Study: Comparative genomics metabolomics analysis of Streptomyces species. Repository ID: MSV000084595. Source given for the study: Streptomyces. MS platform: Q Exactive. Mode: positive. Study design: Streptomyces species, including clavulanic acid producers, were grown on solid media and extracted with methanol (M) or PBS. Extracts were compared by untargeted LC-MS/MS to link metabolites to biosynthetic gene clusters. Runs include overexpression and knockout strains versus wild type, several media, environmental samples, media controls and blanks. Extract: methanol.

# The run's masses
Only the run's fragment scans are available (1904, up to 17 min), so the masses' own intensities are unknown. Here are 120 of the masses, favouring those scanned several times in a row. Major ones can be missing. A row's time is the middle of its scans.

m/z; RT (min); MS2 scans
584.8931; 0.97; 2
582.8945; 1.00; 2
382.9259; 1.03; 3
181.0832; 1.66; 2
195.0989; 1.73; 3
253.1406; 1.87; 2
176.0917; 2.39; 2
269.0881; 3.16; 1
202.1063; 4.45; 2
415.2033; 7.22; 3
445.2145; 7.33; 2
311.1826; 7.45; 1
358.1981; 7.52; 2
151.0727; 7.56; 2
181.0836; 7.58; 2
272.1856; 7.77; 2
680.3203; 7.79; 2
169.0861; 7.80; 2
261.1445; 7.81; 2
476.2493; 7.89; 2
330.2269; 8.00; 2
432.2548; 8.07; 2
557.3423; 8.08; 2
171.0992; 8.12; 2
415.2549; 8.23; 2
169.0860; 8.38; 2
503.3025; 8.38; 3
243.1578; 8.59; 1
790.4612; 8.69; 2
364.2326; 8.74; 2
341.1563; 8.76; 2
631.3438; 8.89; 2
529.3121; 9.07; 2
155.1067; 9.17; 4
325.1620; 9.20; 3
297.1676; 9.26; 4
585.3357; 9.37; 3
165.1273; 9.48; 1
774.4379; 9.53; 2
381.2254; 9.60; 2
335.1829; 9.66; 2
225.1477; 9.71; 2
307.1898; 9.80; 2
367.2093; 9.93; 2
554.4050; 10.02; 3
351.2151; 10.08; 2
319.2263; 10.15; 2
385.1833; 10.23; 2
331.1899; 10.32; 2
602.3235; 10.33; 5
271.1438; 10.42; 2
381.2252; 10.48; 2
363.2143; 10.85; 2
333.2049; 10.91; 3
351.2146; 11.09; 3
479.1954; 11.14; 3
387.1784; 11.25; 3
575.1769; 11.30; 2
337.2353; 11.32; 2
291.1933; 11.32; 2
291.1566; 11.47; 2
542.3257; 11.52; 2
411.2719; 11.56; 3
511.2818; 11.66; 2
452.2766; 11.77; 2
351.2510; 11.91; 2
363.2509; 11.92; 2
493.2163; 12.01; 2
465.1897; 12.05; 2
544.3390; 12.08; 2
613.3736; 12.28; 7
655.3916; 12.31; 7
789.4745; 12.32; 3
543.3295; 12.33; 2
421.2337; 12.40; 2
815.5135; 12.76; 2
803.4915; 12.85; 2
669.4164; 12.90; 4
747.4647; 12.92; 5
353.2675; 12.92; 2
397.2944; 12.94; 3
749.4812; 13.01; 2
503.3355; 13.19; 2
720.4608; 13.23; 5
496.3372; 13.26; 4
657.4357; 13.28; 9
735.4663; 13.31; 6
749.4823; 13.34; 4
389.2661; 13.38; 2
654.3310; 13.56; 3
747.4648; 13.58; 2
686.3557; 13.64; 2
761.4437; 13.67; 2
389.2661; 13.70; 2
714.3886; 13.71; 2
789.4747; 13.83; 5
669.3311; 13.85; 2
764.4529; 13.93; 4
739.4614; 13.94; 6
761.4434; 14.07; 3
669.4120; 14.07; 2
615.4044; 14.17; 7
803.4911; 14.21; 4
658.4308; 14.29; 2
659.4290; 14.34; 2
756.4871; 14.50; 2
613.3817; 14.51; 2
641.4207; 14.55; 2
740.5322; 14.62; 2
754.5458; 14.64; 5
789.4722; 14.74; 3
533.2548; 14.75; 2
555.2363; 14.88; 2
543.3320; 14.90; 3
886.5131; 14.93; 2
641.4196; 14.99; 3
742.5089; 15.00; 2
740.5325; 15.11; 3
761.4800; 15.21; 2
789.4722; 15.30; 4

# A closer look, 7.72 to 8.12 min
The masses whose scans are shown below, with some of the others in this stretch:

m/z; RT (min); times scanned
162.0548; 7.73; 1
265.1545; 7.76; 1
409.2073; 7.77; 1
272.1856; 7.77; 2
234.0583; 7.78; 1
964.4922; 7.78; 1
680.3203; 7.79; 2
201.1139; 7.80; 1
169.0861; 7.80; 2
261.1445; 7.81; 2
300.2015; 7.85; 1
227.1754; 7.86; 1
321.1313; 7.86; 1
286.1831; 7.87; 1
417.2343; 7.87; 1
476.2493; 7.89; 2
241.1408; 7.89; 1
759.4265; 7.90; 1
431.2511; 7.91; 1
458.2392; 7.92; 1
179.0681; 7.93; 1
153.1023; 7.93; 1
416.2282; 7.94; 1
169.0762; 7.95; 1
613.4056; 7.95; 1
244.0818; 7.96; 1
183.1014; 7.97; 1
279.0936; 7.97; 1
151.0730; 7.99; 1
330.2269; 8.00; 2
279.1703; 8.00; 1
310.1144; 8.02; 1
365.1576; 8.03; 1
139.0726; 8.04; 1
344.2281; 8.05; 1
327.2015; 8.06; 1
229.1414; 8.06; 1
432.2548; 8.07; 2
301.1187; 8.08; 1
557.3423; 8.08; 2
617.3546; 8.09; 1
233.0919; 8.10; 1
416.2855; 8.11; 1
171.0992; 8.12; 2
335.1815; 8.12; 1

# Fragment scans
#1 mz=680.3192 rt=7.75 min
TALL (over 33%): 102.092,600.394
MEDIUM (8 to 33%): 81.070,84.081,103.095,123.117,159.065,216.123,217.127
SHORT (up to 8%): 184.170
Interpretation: Fragments with one fitting formula: 123.117 C9H15+, 102.092 C5H12NO+, 84.081 C5H10N+, 81.070 C6H9+. Commonly read as 84.081 (lysine or pipecolate immonium), though other structures fit.

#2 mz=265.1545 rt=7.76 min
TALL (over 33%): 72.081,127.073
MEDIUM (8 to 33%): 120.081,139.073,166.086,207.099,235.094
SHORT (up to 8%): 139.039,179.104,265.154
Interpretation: Likely formula C14H20N2O3 ([M+H]+, ion C14H21N2O3+). This scan alone may not settle the call.
Peak assignments: 265.154 C14H21N2O3+ precursor; 166.086 C9H12NO2+ (loss of C5H9NO); 120.081 C8H10N+; 72.081 C4H10N+

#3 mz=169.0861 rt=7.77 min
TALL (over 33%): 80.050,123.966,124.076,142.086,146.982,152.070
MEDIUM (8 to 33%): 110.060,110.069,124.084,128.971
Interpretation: Fragments with one fitting formula: 124.076 C7H10NO+, 110.060 C6H8NO+.

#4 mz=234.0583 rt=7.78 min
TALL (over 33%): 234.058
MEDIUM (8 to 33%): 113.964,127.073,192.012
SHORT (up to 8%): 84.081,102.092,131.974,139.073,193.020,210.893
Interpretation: Mass differences fit C3H6 to 192.012.

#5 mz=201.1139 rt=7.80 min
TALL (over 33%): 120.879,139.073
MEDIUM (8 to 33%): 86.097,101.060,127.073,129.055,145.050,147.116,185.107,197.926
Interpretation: Fragments with one fitting formula: 145.050 C6H9O4+, 129.055 C6H9O3+, 101.060 C5H9O2+.

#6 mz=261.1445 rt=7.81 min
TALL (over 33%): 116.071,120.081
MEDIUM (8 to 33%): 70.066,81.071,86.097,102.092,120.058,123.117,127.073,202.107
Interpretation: The ion is C11H21N2O5+.
Peak assignments: 123.117 C9H15+; 120.081 C8H10N+; 120.058 C8H8O+•; 116.071 C5H10NO2+; 102.092 C5H12NO+; 86.097 C5H12N+; 81.071 C6H9+; 70.066 C4H8N+

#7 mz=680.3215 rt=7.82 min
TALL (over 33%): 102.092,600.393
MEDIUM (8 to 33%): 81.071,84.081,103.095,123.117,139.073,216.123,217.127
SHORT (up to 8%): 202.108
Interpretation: Fragments with one fitting formula: 123.117 C9H15+, 102.092 C5H12NO+, 84.081 C5H10N+, 81.071 C6H9+. Commonly read as 84.081 (lysine or pipecolate immonium), though other structures fit.

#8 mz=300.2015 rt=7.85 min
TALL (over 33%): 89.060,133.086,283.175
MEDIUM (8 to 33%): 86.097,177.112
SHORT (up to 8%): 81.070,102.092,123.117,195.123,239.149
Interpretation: The ion is C12H30NO7+. Likely class: Organooxygen compounds.
Peak assignments: 283.175 C12H27O7+ (loss of NH3); 133.086 C6H13O3+; 123.117 C9H15+; 89.060 C4H9O2+; 81.070 C6H9+

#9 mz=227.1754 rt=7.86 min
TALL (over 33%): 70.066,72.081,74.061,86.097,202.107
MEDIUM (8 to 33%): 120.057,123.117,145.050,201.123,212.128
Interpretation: The ion is C12H23N2O2+.
Peak assignments: 123.117 C9H15+; 120.057 C8H8O+•; 86.097 C5H12N+; 74.061 C3H8NO+; 72.081 C4H10N+; 70.066 C4H8N+

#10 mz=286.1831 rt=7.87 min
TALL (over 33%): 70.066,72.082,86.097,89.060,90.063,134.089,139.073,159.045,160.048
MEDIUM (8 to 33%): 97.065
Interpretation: Fragments with one fitting formula: 97.065 C6H9O+, 89.060 C4H9O2+, 86.097 C5H12N+. Commonly read as 89.060 (polyethylene glycol unit), 86.097 (leucine or isoleucine immonium), though other structures fit.

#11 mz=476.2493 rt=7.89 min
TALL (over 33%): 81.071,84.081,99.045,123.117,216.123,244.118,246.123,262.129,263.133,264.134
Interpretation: Ion formula probably C23H34N5O6+. This spectrum alone may not be enough to confirm it.
Candidates for C23H33N5O6 [M+H]+, with the chance of each: CC(C)C(NC(=O)CNC(=O)C1CCCN1C(=O)C(N)Cc1ccccc1)C(=O)NCC(=O)O: 40%; none of these: 60%
Peak assignments: 262.129 C11H20NO6+; 244.118 C11H18NO5+; 216.123 C10H18NO4+; 123.117 C9H15+; 99.045 C5H7O2+; 84.081 C5H10N+; 81.071 C6H9+

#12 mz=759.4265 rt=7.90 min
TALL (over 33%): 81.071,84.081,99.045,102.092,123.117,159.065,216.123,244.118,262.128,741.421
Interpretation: Ranked ion formulas (unconfirmed): C37H63N2O14+ 0.16. Fragments with one fitting formula: 123.117 C9H15+, 102.092 C5H12NO+, 99.045 C5H7O2+, 84.081 C5H10N+, 81.071 C6H9+. Commonly read as 84.081 (lysine or pipecolate immonium), though other structures fit.

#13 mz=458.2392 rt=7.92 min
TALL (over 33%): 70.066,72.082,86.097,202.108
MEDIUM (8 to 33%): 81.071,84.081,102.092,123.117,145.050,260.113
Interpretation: Fragments with one fitting formula: 145.050 C6H9O4+, 123.117 C9H15+, 102.092 C5H12NO+, 86.097 C5H12N+, 84.081 C5H10N+, 81.071 C6H9+. Commonly read as 86.097 (leucine or isoleucine immonium), 84.081 (lysine or pipecolate immonium), though other structures fit.

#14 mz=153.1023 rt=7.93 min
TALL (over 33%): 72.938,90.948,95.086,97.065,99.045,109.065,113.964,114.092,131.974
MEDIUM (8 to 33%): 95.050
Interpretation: Ion formula probably C8H13N2O+. This scan alone may not settle the call. Some main peaks are unassigned, so the spectrum may be mixed.

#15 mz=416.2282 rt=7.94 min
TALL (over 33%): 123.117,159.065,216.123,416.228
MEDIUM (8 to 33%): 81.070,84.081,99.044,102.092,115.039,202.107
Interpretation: Likely formula C20H33NO8 ([M+H]+, ion C20H34NO8+).
Candidates for C20H33NO8 [M+H]+, with the chance of each: COC(=O)CCC(=O)OCCN1C(C)(C)CC(OC(=O)CCC(=O)O)CC1(C)C (in silico): 17%; none of these: 83%
Peak assignments: 416.228 C20H34NO8+ precursor; 216.123 C10H18NO4+; 202.107 C9H16NO4+; 159.065 C7H11O4+; 123.117 C9H15+; 115.039 C5H7O3+; 102.092 C5H12NO+; 99.044 C5H7O2+; 84.081 C5H10N+; 81.070 C6H9+

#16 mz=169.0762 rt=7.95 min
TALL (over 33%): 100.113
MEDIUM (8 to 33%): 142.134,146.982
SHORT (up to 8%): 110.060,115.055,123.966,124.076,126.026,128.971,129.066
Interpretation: Ion formula probably C11H9N2+. May be an in-source fragment. Some main peaks are unassigned, so the spectrum may be mixed.

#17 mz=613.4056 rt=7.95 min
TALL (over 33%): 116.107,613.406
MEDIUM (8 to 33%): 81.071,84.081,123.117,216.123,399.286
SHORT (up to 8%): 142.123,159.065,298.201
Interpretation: Likely formula C32H56N2O9 ([M+H]+, ion C32H57N2O9+).
Peak assignments: 613.406 C32H57N2O9+ precursor; 399.286 C21H39N2O5+; 216.123 C10H18NO4+; 159.065 C7H11O4+; 142.123 C8H16NO+; 123.117 C9H15+; 116.107 C6H14NO+; 84.081 C5H10N+; 81.071 C6H9+

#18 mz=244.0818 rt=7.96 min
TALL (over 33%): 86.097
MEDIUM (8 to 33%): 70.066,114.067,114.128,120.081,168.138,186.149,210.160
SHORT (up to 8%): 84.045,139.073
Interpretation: Ion formula probably C10H14NO6+. Another ion of the same compound would help confirm this.

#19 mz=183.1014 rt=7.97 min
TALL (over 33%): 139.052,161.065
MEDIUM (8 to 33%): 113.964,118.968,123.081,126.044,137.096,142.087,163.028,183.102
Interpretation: The ion is C10H15O3+. Some main peaks are unassigned, so the spectrum may be mixed.

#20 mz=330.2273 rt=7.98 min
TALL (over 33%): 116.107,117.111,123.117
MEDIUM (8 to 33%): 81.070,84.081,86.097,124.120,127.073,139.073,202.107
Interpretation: Ion formula probably C17H32NO5+.
Peak assignments: 202.107 C9H16NO4+; 123.117 C9H15+; 116.107 C6H14NO+; 86.097 C5H12N+; 84.081 C5H10N+; 81.070 C6H9+

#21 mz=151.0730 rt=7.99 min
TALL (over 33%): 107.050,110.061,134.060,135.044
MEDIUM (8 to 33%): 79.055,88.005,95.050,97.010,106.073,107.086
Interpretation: Fragments with one fitting formula: 110.061 C6H8NO+, 107.050 C7H7O+, 95.050 C6H7O+, 79.055 C6H7+.

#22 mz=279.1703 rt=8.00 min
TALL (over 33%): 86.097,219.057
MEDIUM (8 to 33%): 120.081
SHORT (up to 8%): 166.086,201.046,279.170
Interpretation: Tentatively H-Leu-Phe-OH, CC(C)CC(N)C(=O)NC(Cc1ccccc1)C(=O)O or a related isomer (C15H22N2O3, [M+H]+). Likely class: Carboxylic acids and derivatives.
Peak assignments: 279.170 C15H23N2O3+ precursor; 166.086 C9H12NO2+; 120.081 C8H10N+; 86.097 C5H12N+

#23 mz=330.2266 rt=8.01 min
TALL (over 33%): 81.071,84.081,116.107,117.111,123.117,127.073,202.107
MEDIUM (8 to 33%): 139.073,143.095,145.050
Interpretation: Ion formula probably C17H32NO5+. This scan alone may not settle the call.
Peak assignments: 202.107 C9H16NO4+; 145.050 C6H9O4+; 123.117 C9H15+; 116.107 C6H14NO+; 84.081 C5H10N+; 81.071 C6H9+

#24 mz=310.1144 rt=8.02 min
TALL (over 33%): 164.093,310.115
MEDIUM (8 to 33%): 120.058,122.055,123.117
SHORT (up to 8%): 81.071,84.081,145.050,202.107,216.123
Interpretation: Ion formula probably C12H16N5O5+.
Peak assignments: 310.115 C12H16N5O5+ precursor; 164.093 C7H10N5+; 145.050 C6H9O4+; 123.117 C9H15+; 84.081 C5H10N+; 81.071 C6H9+

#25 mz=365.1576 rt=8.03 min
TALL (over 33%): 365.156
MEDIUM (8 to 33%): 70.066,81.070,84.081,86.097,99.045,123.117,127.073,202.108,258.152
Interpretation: Fragments with one fitting formula: 123.117 C9H15+, 99.045 C5H7O2+, 86.097 C5H12N+, 84.081 C5H10N+, 81.070 C6H9+, 70.066 C4H8N+. Commonly read as 86.097 (leucine or isoleucine immonium), 84.081 (lysine or pipecolate immonium), 70.066 (proline immonium), though other structures fit.

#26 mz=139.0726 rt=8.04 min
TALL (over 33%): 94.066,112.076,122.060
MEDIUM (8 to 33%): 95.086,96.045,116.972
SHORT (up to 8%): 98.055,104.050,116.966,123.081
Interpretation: Ion formula probably C4H7N6+. This spectrum alone may not be enough to confirm it. Some main peaks are unassigned, so the spectrum may be mixed.

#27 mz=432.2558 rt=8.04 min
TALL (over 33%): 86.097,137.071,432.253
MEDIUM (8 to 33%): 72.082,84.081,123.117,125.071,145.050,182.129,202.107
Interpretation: Fragments with one fitting formula: 145.050 C6H9O4+, 137.071 C7H9N2O+, 125.071 C6H9N2O+, 123.117 C9H15+, 86.097 C5H12N+, 84.081 C5H10N+. Commonly read as 86.097 (leucine or isoleucine immonium), 84.081 (lysine or pipecolate immonium), though other structures fit.

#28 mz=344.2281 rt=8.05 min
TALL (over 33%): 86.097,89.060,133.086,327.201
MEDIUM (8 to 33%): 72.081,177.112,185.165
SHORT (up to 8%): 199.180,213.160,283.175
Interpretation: The ion is C14H34NO8+. Likely class: Organooxygen compounds.
Peak assignments: 327.201 C14H31O8+ (loss of NH3); 177.112 C8H17O4+; 133.086 C6H13O3+; 89.060 C4H9O2+

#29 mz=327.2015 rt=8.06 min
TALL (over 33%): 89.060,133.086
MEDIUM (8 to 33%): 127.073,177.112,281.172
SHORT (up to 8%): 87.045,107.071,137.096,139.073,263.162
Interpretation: [M+H]+ of C14H30O8: heptaethylene glycol, OCCOCCOCCOCCOCCOCCOCCO.
Candidates for C14H30O8 [M+H]+, with the chance of each: heptaethylene glycol, OCCOCCOCCOCCOCCOCCOCCO: 95%; none of these: 5%
Peak assignments: 177.112 C8H17O4+ (piece *CCOCCOCCOCCO); 133.086 C6H13O3+ (piece *CCOCCOCCO); 89.060 C4H9O2+ (piece *CCOCCO)

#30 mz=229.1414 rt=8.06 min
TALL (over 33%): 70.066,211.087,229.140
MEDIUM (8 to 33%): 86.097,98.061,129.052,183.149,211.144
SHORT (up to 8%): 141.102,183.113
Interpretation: Fragments with one fitting formula: 86.097 C5H12N+.

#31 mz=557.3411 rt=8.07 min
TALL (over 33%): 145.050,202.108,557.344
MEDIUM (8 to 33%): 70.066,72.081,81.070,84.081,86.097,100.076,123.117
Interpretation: Fragments with one fitting formula: 123.117 C9H15+, 100.076 C5H10NO+, 86.097 C5H12N+, 84.081 C5H10N+, 81.070 C6H9+, 72.081 C4H10N+, 70.066 C4H8N+. Commonly read as 86.097 (leucine or isoleucine immonium), 84.081 (lysine or pipecolate immonium), 70.066 (proline immonium), though other structures fit.

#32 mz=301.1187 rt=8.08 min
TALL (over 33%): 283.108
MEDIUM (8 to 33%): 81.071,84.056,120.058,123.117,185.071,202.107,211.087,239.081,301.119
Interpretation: Tentatively 3,4,5-trihydroxy-1-(9H-pyrido[3,4-b]indol-1-yl)pentan-1-one, O=C(CC(O)C(O)CO)c1nccc2c1[nH]c1ccccc12 (C16H16N2O4, [M+H]+).
Candidates for C16H16N2O4 [M+H]+, with the chance of each: 3,4,5-trihydroxy-1-(9H-pyrido[3,4-b]indol-1-yl)pentan-1-one, O=C(CC(O)C(O)CO)c1nccc2c1[nH]c1ccccc12: 57%; 3,4,5-trihydroxy-2-(9H-pyrido[3,4-b]indol-1-yl)pentanal, O=CC(c1nccc2c1[nH]c1ccccc12)C(O)C(O)CO: 3%; none of these: 40%
Peak assignments: 301.119 C16H17N2O4+ precursor; 283.108 C16H15N2O3+ (loss of H2O); 239.081 C14H11N2O2+ (loss of C2H6O2); 211.087 C13H11N2O+ (loss of C3H6O3); 185.071 C11H9N2O+; 120.058 C8H8O+•; 81.071 C6H9+

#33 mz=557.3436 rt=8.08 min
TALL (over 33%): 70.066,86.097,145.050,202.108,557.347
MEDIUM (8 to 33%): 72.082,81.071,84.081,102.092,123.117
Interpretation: Fragments with one fitting formula: 145.050 C6H9O4+, 123.117 C9H15+, 102.092 C5H12NO+, 86.097 C5H12N+, 84.081 C5H10N+, 81.071 C6H9+, 72.082 C4H10N+, 70.066 C4H8N+. Commonly read as 86.097 (leucine or isoleucine immonium), 84.081 (lysine or pipecolate immonium), 70.066 (proline immonium), though other structures fit.

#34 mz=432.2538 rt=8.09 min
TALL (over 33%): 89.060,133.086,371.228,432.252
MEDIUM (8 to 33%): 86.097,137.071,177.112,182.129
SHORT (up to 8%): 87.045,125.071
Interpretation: Fragments with one fitting formula: 137.071 C7H9N2O+, 133.086 C6H13O3+, 125.071 C6H9N2O+, 89.060 C4H9O2+, 86.097 C5H12N+. Commonly read as 133.086 (polyethylene glycol unit), 89.060 (polyethylene glycol unit), 86.097 (leucine or isoleucine immonium), though other structures fit.

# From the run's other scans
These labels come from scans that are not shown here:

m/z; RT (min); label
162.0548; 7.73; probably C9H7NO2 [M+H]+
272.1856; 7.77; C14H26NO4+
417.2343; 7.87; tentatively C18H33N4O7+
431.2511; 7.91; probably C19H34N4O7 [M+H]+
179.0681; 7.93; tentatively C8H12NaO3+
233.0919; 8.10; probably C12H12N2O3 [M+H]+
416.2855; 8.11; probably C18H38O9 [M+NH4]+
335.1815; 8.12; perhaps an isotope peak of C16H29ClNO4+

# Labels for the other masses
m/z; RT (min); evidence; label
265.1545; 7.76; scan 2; probably C14H20N2O3 [M+H]+
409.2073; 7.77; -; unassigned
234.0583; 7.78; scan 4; unassigned
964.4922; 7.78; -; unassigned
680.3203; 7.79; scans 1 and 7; unassigned
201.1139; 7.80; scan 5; unassigned
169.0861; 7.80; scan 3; unassigned
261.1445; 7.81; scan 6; C11H21N2O5+
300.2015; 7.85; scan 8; C12H30NO7+
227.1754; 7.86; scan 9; C12H23N2O2+
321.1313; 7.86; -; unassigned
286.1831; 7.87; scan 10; unassigned
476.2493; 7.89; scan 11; tentatively C23H34N5O6+
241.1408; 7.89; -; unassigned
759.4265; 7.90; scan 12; unassigned
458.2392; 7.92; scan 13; unassigned
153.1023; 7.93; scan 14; tentatively C8H13N2O+ (the spectrum may be mixed)
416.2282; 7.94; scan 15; probably C20H33NO8 [M+H]+
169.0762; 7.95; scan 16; tentatively C11H9N2+ (the spectrum may be mixed)
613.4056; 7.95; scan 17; probably C32H56N2O9 [M+H]+
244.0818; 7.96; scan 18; tentatively C10H14NO6+
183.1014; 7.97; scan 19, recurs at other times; probably C10H15O3+ (the spectrum may be mixed) (perhaps background, or a peak's tail)
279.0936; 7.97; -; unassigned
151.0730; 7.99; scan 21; unassigned
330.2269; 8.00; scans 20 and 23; tentatively C17H32NO5+
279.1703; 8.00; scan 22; tentatively H-Leu-Phe-OH or an isomer, C15H22N2O3 [M+H]+
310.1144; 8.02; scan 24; tentatively C12H16N5O5+
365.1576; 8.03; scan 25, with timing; probably [M+K]+ of the molecule that gives 327.2015 (heptaethylene glycol), usually a lab contaminant
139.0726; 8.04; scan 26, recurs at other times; tentatively C4H7N6+ (the spectrum may be mixed) (perhaps background, or a peak's tail)
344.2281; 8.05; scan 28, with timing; probably [M+NH4]+ of the molecule that gives 327.2015 (heptaethylene glycol), usually a lab contaminant
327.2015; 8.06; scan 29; heptaethylene glycol, C14H30O8 [M+H]+, usually a lab contaminant
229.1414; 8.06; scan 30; unassigned
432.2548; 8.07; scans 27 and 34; unassigned
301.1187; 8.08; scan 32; tentatively 3,4,5-trihydroxy-1-(9H-pyrido[3,4-b]indol-1-yl)pentan-1-one, C16H16N2O4 [M+H]+
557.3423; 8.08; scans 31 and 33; unassigned
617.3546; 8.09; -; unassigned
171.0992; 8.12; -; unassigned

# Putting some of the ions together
- At 8.06 min, 3 masses probably come from one molecule, heptaethylene glycol (C14H30O8), usually a lab contaminant: 327.2015 [M+H]+, 344.2281 [M+NH4]+ and 365.1576 [M+K]+.